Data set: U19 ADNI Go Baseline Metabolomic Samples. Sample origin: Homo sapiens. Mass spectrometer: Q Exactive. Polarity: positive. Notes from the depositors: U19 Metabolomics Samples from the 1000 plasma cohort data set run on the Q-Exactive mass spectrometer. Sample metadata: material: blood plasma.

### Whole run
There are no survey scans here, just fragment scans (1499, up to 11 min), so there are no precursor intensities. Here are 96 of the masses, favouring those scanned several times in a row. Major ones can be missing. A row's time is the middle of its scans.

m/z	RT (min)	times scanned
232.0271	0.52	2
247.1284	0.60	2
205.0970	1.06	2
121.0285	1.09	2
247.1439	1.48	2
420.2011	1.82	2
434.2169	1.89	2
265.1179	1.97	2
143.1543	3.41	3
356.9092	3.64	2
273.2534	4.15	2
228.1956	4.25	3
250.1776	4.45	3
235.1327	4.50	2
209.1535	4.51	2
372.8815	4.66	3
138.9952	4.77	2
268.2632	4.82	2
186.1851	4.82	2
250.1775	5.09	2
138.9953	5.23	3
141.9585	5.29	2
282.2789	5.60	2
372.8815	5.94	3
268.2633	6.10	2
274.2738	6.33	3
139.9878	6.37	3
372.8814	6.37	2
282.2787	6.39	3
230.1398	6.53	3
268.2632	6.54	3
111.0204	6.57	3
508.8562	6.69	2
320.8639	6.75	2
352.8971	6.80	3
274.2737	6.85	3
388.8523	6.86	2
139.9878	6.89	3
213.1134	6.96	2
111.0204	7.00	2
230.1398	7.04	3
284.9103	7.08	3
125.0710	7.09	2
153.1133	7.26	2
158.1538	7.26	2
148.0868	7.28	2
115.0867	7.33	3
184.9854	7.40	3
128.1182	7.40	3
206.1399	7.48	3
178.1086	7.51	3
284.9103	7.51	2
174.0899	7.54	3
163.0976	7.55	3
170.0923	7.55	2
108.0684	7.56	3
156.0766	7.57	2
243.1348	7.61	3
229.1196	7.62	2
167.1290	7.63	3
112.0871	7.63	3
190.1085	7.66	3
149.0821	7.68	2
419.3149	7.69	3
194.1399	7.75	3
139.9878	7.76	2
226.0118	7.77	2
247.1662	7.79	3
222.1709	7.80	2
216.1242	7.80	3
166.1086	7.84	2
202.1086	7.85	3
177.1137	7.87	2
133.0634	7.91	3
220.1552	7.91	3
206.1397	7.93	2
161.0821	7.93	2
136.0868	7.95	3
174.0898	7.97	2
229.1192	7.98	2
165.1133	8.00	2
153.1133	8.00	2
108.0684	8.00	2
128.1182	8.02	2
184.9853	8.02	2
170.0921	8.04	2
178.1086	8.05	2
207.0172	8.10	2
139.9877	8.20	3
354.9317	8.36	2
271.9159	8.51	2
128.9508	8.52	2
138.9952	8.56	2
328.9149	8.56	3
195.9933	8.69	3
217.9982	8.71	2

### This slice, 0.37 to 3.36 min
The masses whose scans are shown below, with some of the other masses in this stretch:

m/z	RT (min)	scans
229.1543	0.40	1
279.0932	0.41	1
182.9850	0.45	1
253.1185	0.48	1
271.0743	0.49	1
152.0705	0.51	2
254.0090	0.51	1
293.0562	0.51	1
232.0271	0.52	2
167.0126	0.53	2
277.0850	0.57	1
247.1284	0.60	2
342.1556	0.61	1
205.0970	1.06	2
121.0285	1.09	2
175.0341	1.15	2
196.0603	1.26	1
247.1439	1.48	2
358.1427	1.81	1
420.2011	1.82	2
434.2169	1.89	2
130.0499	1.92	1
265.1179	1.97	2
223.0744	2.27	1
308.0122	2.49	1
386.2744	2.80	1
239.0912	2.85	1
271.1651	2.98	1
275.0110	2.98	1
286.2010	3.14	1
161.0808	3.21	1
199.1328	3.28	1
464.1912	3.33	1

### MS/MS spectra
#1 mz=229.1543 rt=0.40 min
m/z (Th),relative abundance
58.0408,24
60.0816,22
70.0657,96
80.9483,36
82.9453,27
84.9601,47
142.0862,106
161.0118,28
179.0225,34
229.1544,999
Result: Composition C11H21N2O3+; not identified further. This scan alone may not settle the call. Estimated probability 0.98.
Annotated peaks: m/z 60.0816 C3H10N+ (C8H11NO3 lost); m/z 70.0657 C4H8N+ (C7H13NO3 lost); m/z 142.0862 C7H12NO2+ (C4H9NO lost); m/z 229.1544 C11H21N2O3+ precursor

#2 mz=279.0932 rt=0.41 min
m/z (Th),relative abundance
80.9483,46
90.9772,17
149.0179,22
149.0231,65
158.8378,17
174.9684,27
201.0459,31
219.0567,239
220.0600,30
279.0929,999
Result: Tentative composition C18H16OP+.

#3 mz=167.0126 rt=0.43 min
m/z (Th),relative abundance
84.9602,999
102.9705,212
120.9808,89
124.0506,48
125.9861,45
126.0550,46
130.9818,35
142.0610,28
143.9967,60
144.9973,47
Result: Likely calcium adduct ion: CaC5H7N2O2+. Estimated probability 0.89.

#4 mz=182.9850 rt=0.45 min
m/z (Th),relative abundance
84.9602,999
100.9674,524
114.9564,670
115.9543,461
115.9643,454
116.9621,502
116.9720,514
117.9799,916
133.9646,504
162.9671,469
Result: Reads as inorganic or metal-containing ion. Estimated probability 0.80.

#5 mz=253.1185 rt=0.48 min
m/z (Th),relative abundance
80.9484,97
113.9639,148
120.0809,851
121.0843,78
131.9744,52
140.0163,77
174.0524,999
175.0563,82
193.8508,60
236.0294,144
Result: Composition C12H17N2O4+; not identified further. This scan alone may not settle the call. Some main peaks are unassigned, so the spectrum may be mixed.

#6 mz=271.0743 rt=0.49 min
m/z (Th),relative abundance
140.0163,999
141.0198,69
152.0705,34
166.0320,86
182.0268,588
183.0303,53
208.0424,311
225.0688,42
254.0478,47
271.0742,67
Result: Likely 3-(Cystein-S-yl)paracetamol, CC(=O)Nc1ccc(O)c(SCC(N)C(=O)O)c1 (C11H14N2O4S, [M+H]+). Estimated probability 0.76.
Annotated peaks: m/z 140.0163 C6H6NOS+ (C5H9NO3 lost); m/z 166.0320 C8H8NOS+ (C3H7NO3 lost); m/z 182.0268 C8H8NO2S+ (piece *Sc1cc(NC(C)=O)ccc1O); m/z 208.0424 C10H10NO2S+ (CH5NO2 lost); m/z 225.0688 C10H13N2O2S+ (CH2O2 lost); m/z 254.0478 C11H12NO4S+ (NH3 lost); m/z 271.0742 C11H15N2O4S+ precursor
Possible structures for C11H14N2O4S [M+H]+ (probability): 76% 3-(Cystein-S-yl)paracetamol, CC(=O)Nc1ccc(O)c(SCC(N)C(=O)O)c1; 24% other

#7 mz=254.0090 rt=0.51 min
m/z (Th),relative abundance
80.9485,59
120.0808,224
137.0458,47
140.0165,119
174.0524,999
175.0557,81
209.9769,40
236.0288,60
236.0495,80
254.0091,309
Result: Likely Paracetamol sulfate, CC(=O)Nc1ccc(OS(=O)(=O)O)cc1 (C8H9NO5S, [M+Na]+). Estimated probability 0.85. Class: Organic sulfuric acids and derivatives. This ion alone may not settle the call.
Annotated peaks: m/z 140.0165 C6H6NOS+ (C2H3NaO4 lost); m/z 174.0524 C8H9NNaO2+ (SO3 lost); m/z 254.0091 C8H9NNaO5S+ precursor

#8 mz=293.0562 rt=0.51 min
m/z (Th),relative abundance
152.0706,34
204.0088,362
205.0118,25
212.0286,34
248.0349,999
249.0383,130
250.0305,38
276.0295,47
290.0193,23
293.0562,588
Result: Comes out with scan 6, and the two masses fit one molecule, C11H14N2O4S, as [M+H]+ there and [M+Na]+ here. Likely 3-(Cystein-S-yl)paracetamol, CC(=O)Nc1ccc(O)c(SCC(N)C(=O)O)c1 (C11H14N2O4S, [M+Na]+). Estimated probability 0.74.
Annotated peaks: m/z 204.0088 C8H7NNaO2S+ (C3H7NO2 lost); m/z 248.0349 C10H11NNaO3S+ (CH3NO lost); m/z 276.0295 C11H11NNaO4S+ (NH3 lost); m/z 293.0562 C11H14N2NaO4S+ precursor
Possible structures for C11H14N2O4S [M+Na]+ (probability): 74% 3-(Cystein-S-yl)paracetamol, CC(=O)Nc1ccc(O)c(SCC(N)C(=O)O)c1; 26% other

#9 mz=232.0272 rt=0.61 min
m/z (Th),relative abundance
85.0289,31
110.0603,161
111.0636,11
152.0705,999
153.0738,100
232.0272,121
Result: Comes out with scan 7, and together they fit one molecule, C8H9NO5S, as [M+Na]+ there and [M+H]+ here. C8H9NO5S, seen as [M+H]+; assigned to Paracetamol sulfate, CC(=O)Nc1ccc(OS(=O)(=O)O)cc1. Estimated probability 0.91.
Annotated peaks: m/z 110.0603 C6H8NO+ (C2H2O4S lost); m/z 152.0705 C8H10NO2+ (piece *Oc1ccc(NC(C)=O)cc1); m/z 232.0272 C8H10NO5S+ precursor
Possible structures for C8H9NO5S [M+H]+ (probability): 91% Paracetamol sulfate, CC(=O)Nc1ccc(OS(=O)(=O)O)cc1; 9% other

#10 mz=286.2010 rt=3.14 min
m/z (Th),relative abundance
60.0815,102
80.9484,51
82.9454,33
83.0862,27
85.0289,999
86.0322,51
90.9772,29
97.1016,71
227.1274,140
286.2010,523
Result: Lipid: CAR 8:1 (C15H27NO4, [M+H]+).
Annotated peaks: m/z 60.0815 C3H10N+; m/z 85.0289 C4H5O2+; m/z 97.1016 C7H13+ (C8H15NO4 lost); m/z 227.1274 C12H19O4+ (C3H9N lost); m/z 286.2010 C15H28NO4+ precursor

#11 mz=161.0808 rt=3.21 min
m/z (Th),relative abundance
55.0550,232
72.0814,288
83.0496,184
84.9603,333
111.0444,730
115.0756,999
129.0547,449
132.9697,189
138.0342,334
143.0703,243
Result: Composition C7H13O4+; not identified further. May be an in-source fragment. Estimated probability 1.00.
Annotated peaks: m/z 55.0550 C4H7+ (C3H6O4 lost); m/z 83.0496 C5H7O+ (C2H6O3 lost); m/z 111.0444 C6H7O2+; m/z 115.0756 C6H11O2+ (CH2O2 lost); m/z 129.0547 C6H9O3+ (CH4O lost); m/z 143.0703 C7H11O3+ (H2O lost)

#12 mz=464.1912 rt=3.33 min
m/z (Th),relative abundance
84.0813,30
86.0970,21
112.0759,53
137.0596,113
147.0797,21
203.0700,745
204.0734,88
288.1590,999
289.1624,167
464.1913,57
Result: Likely formula C23H29NO9 ([M+H]+, ion C23H30NO9+). Estimated probability 0.97. Class: Organooxygen compounds.
Annotated peaks: m/z 112.0759 C6H10NO+; m/z 137.0596 C8H9O2+; m/z 203.0700 C12H11O3+; m/z 288.1590 C17H22NO3+ (C6H8O6 lost); m/z 464.1913 C23H30NO9+ precursor
Possible structures for C23H29NO9 [M+H]+ (probability): 21% COc1cc(C=CC=CC(=O)N2CCCCC2)ccc1OC1OC(C(=O)O)C(O)C(O)C1O (in silico); 3% COc1ccc(C=CC=CC(=O)N2CCCCC2)cc1OC1OC(C(=O)O)C(O)C(O)C1O (in silico); 76% other

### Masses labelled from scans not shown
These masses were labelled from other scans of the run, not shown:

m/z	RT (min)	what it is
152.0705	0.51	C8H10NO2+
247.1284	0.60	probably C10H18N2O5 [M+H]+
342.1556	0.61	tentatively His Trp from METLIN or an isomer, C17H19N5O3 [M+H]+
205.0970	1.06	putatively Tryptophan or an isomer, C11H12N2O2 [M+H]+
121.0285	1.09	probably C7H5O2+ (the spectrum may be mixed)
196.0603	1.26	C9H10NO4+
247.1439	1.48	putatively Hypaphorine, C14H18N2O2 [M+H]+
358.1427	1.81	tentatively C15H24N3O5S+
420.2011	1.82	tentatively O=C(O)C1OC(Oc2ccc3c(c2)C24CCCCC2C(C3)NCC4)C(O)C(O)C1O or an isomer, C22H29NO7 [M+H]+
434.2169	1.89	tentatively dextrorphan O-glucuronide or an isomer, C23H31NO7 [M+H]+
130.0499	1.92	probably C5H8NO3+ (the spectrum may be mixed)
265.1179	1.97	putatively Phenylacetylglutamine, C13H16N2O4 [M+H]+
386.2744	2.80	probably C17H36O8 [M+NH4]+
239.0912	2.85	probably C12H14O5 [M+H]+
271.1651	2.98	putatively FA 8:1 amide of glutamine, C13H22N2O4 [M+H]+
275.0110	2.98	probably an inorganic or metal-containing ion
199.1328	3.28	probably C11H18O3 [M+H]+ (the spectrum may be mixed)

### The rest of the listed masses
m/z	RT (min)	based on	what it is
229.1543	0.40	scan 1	probably C11H21N2O3+
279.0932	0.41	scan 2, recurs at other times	tentatively C18H16OP+ (perhaps background, or a peak's tail)
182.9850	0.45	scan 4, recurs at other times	probably an inorganic or metal-containing ion (perhaps background, or a peak's tail)
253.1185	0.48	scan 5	probably C12H17N2O4+ (the spectrum may be mixed)
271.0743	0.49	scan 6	likely 3-(Cystein-S-yl)paracetamol, C11H14N2O4S [M+H]+
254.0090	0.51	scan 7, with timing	probably [M+Na]+ of the molecule that gives 232.0271 (Paracetamol sulfate)
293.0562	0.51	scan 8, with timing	probably [M+Na]+ of the molecule that gives 271.0743 (likely 3-(Cystein-S-yl)paracetamol)
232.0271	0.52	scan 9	Paracetamol sulfate, C8H9NO5S [M+H]+
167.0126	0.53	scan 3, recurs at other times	probably a calcium adduct ion (perhaps background, or a peak's tail)
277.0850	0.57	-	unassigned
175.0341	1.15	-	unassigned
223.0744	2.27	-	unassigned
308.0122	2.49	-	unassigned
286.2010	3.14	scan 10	CAR 8:1, C15H27NO4 [M+H]+
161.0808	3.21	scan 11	C7H13O4+
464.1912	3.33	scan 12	probably C23H29NO9 [M+H]+

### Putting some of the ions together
- At 0.49 min, 2 masses probably come from one molecule, likely 3-(Cystein-S-yl)paracetamol (C11H14N2O4S): 271.0743 [M+H]+ and 293.0562 [M+Na]+.
- At 0.52 min, 2 masses probably come from one molecule, Paracetamol sulfate (C8H9NO5S): 232.0271 [M+H]+ and 254.0090 [M+Na]+.